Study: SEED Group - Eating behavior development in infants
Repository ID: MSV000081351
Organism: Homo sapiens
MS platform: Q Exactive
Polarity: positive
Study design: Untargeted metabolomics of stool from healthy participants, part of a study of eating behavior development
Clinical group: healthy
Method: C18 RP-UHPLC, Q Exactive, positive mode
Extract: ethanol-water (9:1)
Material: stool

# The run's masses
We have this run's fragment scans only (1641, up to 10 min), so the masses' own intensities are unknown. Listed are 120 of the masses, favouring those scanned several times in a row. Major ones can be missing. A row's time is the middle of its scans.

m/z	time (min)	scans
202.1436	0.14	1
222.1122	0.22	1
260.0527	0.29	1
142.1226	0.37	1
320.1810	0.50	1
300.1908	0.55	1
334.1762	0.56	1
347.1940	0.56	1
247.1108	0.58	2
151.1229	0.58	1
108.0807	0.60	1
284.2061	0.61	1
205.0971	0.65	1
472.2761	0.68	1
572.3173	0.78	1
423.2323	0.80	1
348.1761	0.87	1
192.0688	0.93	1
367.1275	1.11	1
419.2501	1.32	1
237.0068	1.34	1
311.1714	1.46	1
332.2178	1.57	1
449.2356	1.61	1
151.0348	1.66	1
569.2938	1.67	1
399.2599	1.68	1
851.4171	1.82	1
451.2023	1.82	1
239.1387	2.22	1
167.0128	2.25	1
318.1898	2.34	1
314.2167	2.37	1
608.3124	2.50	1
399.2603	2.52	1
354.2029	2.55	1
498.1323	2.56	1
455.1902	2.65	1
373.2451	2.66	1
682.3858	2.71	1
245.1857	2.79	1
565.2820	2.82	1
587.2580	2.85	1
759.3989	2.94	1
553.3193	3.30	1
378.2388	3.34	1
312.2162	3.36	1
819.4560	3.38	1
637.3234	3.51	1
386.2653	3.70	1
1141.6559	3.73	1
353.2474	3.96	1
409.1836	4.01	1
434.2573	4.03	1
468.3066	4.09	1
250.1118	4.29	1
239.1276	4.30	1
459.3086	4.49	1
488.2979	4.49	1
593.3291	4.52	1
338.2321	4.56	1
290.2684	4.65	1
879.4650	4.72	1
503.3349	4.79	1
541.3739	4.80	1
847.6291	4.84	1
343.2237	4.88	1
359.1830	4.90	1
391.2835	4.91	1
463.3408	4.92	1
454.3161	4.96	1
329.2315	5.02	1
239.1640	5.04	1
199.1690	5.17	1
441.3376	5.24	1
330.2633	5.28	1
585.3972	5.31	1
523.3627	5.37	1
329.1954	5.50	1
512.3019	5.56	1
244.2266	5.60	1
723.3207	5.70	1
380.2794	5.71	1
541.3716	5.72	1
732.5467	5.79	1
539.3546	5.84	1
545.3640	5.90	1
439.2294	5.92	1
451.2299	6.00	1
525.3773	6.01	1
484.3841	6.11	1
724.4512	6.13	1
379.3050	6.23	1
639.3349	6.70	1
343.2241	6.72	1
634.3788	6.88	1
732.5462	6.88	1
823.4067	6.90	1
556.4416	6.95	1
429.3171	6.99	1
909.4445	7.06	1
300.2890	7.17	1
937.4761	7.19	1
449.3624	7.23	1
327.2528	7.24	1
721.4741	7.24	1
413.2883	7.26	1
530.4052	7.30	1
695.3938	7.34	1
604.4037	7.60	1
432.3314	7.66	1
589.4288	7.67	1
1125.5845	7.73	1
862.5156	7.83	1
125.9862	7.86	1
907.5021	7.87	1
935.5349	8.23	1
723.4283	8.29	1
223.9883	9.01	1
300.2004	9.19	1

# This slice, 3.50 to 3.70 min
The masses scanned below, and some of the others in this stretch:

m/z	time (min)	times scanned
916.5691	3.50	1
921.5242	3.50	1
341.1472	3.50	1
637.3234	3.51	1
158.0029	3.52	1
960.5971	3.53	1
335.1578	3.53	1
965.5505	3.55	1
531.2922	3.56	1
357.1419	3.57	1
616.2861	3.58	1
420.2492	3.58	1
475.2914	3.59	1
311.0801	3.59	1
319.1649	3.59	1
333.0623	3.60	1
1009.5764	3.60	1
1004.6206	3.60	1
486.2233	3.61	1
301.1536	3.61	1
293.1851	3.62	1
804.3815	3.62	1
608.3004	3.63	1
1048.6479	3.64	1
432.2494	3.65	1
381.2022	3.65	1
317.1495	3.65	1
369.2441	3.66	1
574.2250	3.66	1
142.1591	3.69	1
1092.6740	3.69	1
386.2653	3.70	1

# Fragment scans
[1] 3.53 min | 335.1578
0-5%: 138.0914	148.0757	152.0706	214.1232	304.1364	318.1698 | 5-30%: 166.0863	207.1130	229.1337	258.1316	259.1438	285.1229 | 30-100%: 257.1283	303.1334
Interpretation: C17H23N2O5+; most likely C17H22N2O5 as [M+H]+. No structure assigned. Estimated probability 0.95.
Fragment ions:
  148.0757 C9H10NO+
  166.0863 C9H12NO2+
  207.1130 C11H15N2O2+
  229.1337 C14H17N2O+
  257.1283 C15H17N2O2+ loss of C2H6O3
  259.1438 C15H19N2O2+ loss of C2H4O3
  285.1229 C16H17N2O3+
  303.1334 C16H19N2O4+ loss of CH4O

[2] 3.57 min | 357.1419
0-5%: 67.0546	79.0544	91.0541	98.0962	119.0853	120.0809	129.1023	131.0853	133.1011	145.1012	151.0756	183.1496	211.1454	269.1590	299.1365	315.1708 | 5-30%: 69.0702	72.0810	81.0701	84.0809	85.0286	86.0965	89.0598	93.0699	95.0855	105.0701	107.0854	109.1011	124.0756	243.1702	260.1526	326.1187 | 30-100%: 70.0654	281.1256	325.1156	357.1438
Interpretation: C17H22N2NaO5+; most likely C17H22N2O5 as [M+Na]+. No structure assigned. A better scan would help confirm this. Estimated probability 0.72.
Fragment ions:
  67.0546 C5H7+
  69.0702 C5H9+
  70.0654 C4H8N+
  72.0810 C4H10N+
  81.0701 C6H9+
  84.0809 C5H10N+
  85.0286 C4H5O2+
  86.0965 C5H12N+
  91.0541 C7H7+
  93.0699 C7H9+
  95.0855 C7H11+
  105.0701 C8H9+
  107.0854 C8H11+
  109.1011 C8H13+
  120.0809 C8H10N+
  124.0756 C7H10NO+
  281.1256 C15H18N2NaO2+ loss of C2H4O3
  325.1156 C16H18N2NaO4+ loss of CH4O
  357.1438 C17H22N2NaO5+ precursor

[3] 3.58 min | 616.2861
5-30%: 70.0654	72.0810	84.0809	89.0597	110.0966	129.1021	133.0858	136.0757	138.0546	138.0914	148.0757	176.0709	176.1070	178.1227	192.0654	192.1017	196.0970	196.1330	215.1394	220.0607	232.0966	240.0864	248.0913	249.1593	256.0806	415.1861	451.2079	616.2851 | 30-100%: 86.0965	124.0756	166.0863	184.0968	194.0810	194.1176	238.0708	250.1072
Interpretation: Best ion formula, uncertain: C31H42N3O10+. Estimated probability 0.51.
Fragment ions:
  70.0654 C4H8N+
  72.0810 C4H10N+
  84.0809 C5H10N+
  86.0965 C5H12N+
  89.0597 C4H9O2+
  110.0966 C7H12N+
  124.0756 C7H10NO+
  129.1021 C6H13N2O+
  133.0858 C6H13O3+
  136.0757 C8H10NO+
  138.0546 C7H8NO2+
  138.0914 C8H12NO+
  148.0757 C9H10NO+
  166.0863 C9H12NO2+
  176.0709 C10H10NO2+
  176.1070 C11H14NO+
  178.1227 C11H16NO+
  184.0968 C9H14NO3+
  192.0654 C10H10NO3+
  192.1017 C11H14NO2+
  194.0810 C10H12NO3+
  194.1176 C11H16NO2+
  196.0970 C10H14NO3+
  196.1330 C11H18NO2+
  215.1394 C10H19N2O3+
  220.0607 C11H10NO4+
  232.0966 C13H14NO3+
  238.0708 C11H12NO5+
  240.0864 C11H14NO5+
  248.0913 C13H14NO4+
  249.1593 C14H21N2O2+
  250.1072 C13H16NO4+
  256.0806 C11H14NO6+
  415.1861 C22H27N2O6+
  451.2079 C22H31N2O8+
  616.2851 C31H42N3O10+ precursor

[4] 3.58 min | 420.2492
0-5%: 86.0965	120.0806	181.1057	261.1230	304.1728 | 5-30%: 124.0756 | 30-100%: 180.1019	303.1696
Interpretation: Best ion formula, uncertain: C22H34N3O5+. A better scan would help confirm this. Estimated probability 0.78.
Fragment ions:
  124.0756 C7H10NO+
  180.1019 C10H14NO2+
  303.1696 C17H23N2O3+

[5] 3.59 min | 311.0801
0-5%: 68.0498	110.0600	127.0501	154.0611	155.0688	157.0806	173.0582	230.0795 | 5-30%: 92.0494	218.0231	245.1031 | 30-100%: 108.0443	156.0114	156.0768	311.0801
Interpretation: [M+H]+, C12H14N4O4S, c1cc(N)ccc1S(=O)(=O)Nc1cc(OC)nc(OC)n1, Sulfadimethoxine [level 2] Alternative with the same formula: Sulfadoxine (COc1ncnc(NS(=O)(=O)c2ccc(N)cc2)c1OC).
Fragment ions:
  92.0494 C6H6N+
  108.0443 C6H6NO+
  110.0600 C6H8NO+
  127.0501 C5H7N2O2+
  154.0611 C6H8N3O2+
  156.0114 C6H6NO2S+
  156.0768 C6H10N3O2+
  218.0231 C6H8N3O4S+ loss of C6H7N
  245.1031 C12H13N4O2+ loss of H2O2S
  311.0801 C12H15N4O4S+ precursor

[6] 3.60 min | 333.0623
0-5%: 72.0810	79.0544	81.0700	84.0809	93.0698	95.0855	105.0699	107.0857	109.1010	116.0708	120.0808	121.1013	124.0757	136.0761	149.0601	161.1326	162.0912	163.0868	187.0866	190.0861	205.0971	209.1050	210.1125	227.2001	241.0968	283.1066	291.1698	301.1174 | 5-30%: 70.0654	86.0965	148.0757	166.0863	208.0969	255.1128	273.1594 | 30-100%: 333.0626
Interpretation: Elutes with scan 5, and the two masses fit one molecule, C12H14N4O4S, as [M+H]+ there and [M+Na]+ here. Likely Sulfadimethoxine, COc1cc(NS(=O)(=O)c2ccc(N)cc2)nc(OC)n1 (C12H14N4O4S, [M+Na]+). This ion alone may not settle the call. Estimated probability 0.74.
Fragment ions:
  70.0654 C4H8N+
  72.0810 C4H10N+
  79.0544 C6H7+
  81.0700 C6H9+
  84.0809 C5H10N+
  93.0698 C7H9+
  95.0855 C7H11+
  105.0699 C8H9+
  107.0857 C8H11+
  109.1010 C8H13+
  116.0708 C5H10NO2+
  120.0808 C8H10N+
  121.1013 C9H13+
  124.0757 C7H10NO+
  136.0761 C8H10NO+
  148.0757 C9H10NO+
  149.0601 C9H9O2+
  162.0912 C10H12NO+
  163.0868 C9H11N2O+
  166.0863 C9H12NO2+
  187.0866 C11H11N2O+
  190.0861 C11H12NO2+
  205.0971 C11H13N2O2+
  208.0969 C11H14NO3+
  333.0626 C12H14N4NaO4S+ precursor

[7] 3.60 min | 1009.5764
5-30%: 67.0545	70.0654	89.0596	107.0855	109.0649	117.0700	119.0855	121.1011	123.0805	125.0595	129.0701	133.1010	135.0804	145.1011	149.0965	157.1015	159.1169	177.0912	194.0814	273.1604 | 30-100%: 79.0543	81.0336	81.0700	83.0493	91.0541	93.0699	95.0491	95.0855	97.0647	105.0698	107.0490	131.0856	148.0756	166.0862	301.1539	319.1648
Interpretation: Fragments with one fitting formula: 159.1169 C12H15+, 157.1015 C12H13+, 149.0965 C10H13O+, 145.1011 C11H13+, 135.0804 C9H11O+, 133.1010 C10H13+, 131.0856 C10H11+, 129.0701 C10H9+, 123.0805 C8H11O+, 121.1011 C9H13+, 119.0855 C9H11+, 117.0700 C9H9+, 109.0649 C7H9O+, 107.0855 C8H11+, 105.0698 C8H9+, 97.0647 C6H9O+, 95.0855 C7H11+, 95.0491 C6H7O+, 93.0699 C7H9+, 91.0541 C7H7+, 89.0596 C4H9O2+, 83.0493 C5H7O+, 81.0700 C6H9+, 81.0336 C5H5O+, 79.0543 C6H7+, 70.0654 C4H8N+, 67.0545 C5H7+.

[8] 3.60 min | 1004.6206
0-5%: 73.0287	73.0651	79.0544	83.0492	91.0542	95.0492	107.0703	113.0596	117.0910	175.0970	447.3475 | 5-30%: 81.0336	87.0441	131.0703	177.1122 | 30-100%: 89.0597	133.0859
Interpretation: Likely OCCOCCOCCOCCOCCOCCOCCOCCOCCOCCOCCOCCOCCOCCOCCOCCOCCOCCOCCOCCOCCOCCO (C44H90O23, [M+NH4]+). Estimated probability 0.74. Class: Organooxygen compounds.
Fragment ions:
  81.0336 C5H5O+
  87.0441 C4H7O2+
  89.0597 C4H9O2+ (*CCOCCO)
  131.0703 C6H11O3+
  133.0859 C6H13O3+ (*CCOCCOCCO)
  177.1122 C8H17O4+ (*CCOCCOCCOCCO)
Structure candidates for C44H90O23 [M+NH4]+, most likely first:
  OCCOCCOCCOCCOCCOCCOCCOCCOCCOCCOCCOCCOCCOCCOCCOCCOCCOCCOCCOCCOCCOCCO, p=0.74
  not listed, p=0.26

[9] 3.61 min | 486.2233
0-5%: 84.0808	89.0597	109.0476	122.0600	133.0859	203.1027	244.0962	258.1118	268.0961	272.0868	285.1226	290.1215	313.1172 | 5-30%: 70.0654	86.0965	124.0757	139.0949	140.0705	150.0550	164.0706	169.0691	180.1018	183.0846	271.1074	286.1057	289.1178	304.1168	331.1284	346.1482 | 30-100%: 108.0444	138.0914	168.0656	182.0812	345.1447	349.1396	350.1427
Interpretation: Ranked ion formulas (unconfirmed): C25H32N3O7+, score 0.29. Fragments with one fitting formula: 168.0656 C8H10NO3+, 140.0705 C7H10NO2+, 138.0914 C8H12NO+, 124.0757 C7H10NO+, 108.0444 C6H6NO+, 86.0965 C5H12N+, 70.0654 C4H8N+.

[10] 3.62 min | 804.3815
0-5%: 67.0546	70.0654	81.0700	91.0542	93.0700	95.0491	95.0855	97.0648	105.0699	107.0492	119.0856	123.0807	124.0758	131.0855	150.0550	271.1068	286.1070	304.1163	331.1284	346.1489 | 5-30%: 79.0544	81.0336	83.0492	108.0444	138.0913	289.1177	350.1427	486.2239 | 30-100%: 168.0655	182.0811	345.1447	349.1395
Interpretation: Fragments with one fitting formula: 168.0655 C8H10NO3+, 138.0913 C8H12NO+, 108.0444 C6H6NO+, 83.0492 C5H7O+, 81.0336 C5H5O+, 79.0544 C6H7+.

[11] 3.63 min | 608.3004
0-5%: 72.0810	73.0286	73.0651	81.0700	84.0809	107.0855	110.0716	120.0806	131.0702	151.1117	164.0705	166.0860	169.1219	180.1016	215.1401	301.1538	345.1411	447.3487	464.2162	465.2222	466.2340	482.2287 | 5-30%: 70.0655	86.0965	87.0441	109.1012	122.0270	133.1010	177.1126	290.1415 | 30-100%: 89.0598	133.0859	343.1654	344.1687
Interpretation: Fragments with one fitting formula: 133.1010 C10H13+, 133.0859 C6H13O3+, 109.1012 C8H13+, 89.0598 C4H9O2+, 87.0441 C4H7O2+, 86.0965 C5H12N+, 70.0655 C4H8N+.

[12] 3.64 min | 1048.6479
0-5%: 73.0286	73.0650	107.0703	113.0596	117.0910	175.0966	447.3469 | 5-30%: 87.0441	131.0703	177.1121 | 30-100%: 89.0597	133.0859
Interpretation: Tentatively OCCOCCOCCOCCOCCOCCOCCOCCOCCOCCOCCOCCOCCOCCOCCOCCOCCOCCOCCOCCOCCOCCOCCO (C46H94O24, [M+NH4]+). A better scan would help confirm this. Estimated probability 0.61.
Fragment ions:
  87.0441 C4H7O2+
  89.0597 C4H9O2+
  131.0703 C6H11O3+
  133.0859 C6H13O3+
  177.1121 C8H17O4+
Structure candidates for C46H94O24 [M+NH4]+, most likely first:
  OCCOCCOCCOCCOCCOCCOCCOCCOCCOCCOCCOCCOCCOCCOCCOCCOCCOCCOCCOCCOCCOCCOCCO, p=0.61
  not listed, p=0.39

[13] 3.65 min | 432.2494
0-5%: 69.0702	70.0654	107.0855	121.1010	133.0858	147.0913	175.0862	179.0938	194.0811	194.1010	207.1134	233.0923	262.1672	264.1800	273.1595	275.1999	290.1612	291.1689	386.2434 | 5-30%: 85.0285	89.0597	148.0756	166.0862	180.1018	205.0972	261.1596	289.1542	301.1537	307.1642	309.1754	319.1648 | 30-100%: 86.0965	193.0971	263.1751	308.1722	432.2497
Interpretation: Ranked ion formulas (unconfirmed): C23H34N3O5+, score 0.84. The first would be C23H33N3O5 as [M+H]+. Under C23H34N3O5+: fragment formulas: 319.1648 C17H23N2O4+, 307.1642 C16H23N2O4+, 301.1537 C17H21N2O3+, 289.1542 C16H21N2O3+, 273.1595 C16H21N2O2+, 263.1751 C15H23N2O2+, 261.1596 C15H21N2O2+, 205.0972 C11H13N2O2+, 193.0971 C10H13N2O2+, 180.1018 C10H14NO2+, 166.0862 C9H12NO2+, 148.0756 C9H10NO+, 86.0965 C5H12N+, 85.0285 C4H5O2+.

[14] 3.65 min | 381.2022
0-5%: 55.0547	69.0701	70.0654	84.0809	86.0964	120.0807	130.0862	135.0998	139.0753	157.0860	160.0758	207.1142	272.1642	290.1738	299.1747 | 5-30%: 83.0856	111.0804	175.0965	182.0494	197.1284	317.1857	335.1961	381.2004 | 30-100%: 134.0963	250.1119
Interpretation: Fragments with one fitting formula: 134.0963 C9H12N+, 111.0804 C7H11O+, 83.0856 C6H11+.

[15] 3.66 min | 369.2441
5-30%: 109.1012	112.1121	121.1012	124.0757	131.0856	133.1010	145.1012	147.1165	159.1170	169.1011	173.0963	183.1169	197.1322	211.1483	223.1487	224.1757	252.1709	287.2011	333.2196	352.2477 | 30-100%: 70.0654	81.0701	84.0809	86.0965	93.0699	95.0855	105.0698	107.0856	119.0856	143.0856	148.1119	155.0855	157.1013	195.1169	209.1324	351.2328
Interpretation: Precursor loses H2O to 351.2328. Fragments with one fitting formula: 169.1011 C13H13+, 159.1170 C12H15+, 157.1013 C12H13+, 155.0855 C12H11+, 148.1119 C10H14N+, 147.1165 C11H15+, 145.1012 C11H13+, 143.0856 C11H11+, 133.1010 C10H13+, 131.0856 C10H11+, 124.0757 C7H10NO+, 121.1012 C9H13+, 119.0856 C9H11+, 112.1121 C7H14N+, 109.1012 C8H13+, 107.0856 C8H11+, 105.0698 C8H9+, 95.0855 C7H11+, 93.0699 C7H9+, 86.0965 C5H12N+, 84.0809 C5H10N+, 81.0701 C6H9+, 70.0654 C4H8N+.

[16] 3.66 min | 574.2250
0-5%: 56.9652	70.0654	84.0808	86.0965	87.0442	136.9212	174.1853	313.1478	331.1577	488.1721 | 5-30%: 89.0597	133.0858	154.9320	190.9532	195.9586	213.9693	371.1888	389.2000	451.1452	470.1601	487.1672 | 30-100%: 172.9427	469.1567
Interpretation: Fragments with one fitting formula: 133.0858 C6H13O3+, 89.0597 C4H9O2+.

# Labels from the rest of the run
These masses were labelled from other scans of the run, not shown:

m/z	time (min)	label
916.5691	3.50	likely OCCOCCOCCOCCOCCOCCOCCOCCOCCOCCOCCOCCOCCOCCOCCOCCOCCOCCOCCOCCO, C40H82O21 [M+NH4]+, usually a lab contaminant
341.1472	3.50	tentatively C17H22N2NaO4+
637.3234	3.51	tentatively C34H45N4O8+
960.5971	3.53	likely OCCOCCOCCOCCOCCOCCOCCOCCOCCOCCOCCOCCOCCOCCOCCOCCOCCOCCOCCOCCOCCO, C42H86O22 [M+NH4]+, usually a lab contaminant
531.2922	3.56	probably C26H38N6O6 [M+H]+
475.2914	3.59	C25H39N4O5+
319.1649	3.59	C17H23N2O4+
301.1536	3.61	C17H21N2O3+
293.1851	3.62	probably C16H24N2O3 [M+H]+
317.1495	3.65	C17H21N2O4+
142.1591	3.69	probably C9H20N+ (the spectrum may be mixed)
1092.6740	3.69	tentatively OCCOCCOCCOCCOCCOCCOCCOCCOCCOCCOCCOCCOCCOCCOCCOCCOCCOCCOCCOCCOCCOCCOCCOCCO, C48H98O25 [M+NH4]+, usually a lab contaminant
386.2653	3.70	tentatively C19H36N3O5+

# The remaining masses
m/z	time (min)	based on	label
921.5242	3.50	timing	probably [M+Na]+ of the molecule that gives 916.5691 (C40H82O21), usually a lab contaminant
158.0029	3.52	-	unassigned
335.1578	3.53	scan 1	probably C17H22N2O5 [M+H]+
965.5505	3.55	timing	probably [M+Na]+ of the molecule that gives 960.5971 (C42H86O22), usually a lab contaminant
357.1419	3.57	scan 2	probably C17H22N2O5 [M+Na]+
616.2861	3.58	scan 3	tentatively C31H42N3O10+
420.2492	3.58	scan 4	tentatively C22H34N3O5+
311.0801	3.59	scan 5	putatively Sulfadimethoxine or an isomer, C12H14N4O4S [M+H]+, often an added standard
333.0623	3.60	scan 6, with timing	probably [M+Na]+ of the molecule that gives 311.0801 (putatively Sulfadimethoxine or an isomer), often an added standard
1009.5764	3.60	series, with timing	probably [M+Na]+ of the molecule that gives 1004.6206 (C44H90O23), usually a lab contaminant
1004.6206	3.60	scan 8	likely OCCOCCOCCOCCOCCOCCOCCOCCOCCOCCOCCOCCOCCOCCOCCOCCOCCOCCOCCOCCOCCOCCO, C44H90O23 [M+NH4]+, usually a lab contaminant
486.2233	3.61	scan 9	unassigned
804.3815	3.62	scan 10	unassigned
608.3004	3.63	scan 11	unassigned
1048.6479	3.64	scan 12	tentatively OCCOCCOCCOCCOCCOCCOCCOCCOCCOCCOCCOCCOCCOCCOCCOCCOCCOCCOCCOCCOCCOCCOCCO, C46H94O24 [M+NH4]+, usually a lab contaminant
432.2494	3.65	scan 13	unassigned
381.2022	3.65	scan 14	unassigned
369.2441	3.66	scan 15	unassigned
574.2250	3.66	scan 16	unassigned

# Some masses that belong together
- At 3.50 min, 2 masses probably come from one molecule, likely OCCOCCOCCOCCOCCOCCOCCOCCOCCOCCOCCOCCOCCOCCOCCOCCOCCOCCOCCOCCO (C40H82O21), usually a lab contaminant: 916.5691 [M+NH4]+ and 921.5242 [M+Na]+.
- At 3.53 min, 2 masses probably come from one molecule, likely OCCOCCOCCOCCOCCOCCOCCOCCOCCOCCOCCOCCOCCOCCOCCOCCOCCOCCOCCOCCOCCO (C42H86O22), usually a lab contaminant: 960.5971 [M+NH4]+ and 965.5505 [M+Na]+.
- At 3.59 min, 2 masses probably come from one molecule, putatively Sulfadimethoxine or an isomer (C12H14N4O4S), often an added standard: 311.0801 [M+H]+ and 333.0623 [M+Na]+.
- At 3.60 min, 2 masses probably come from one molecule, likely OCCOCCOCCOCCOCCOCCOCCOCCOCCOCCOCCOCCOCCOCCOCCOCCOCCOCCOCCOCCOCCOCCO (C44H90O23), usually a lab contaminant: 1004.6206 [M+NH4]+ and 1009.5764 [M+Na]+.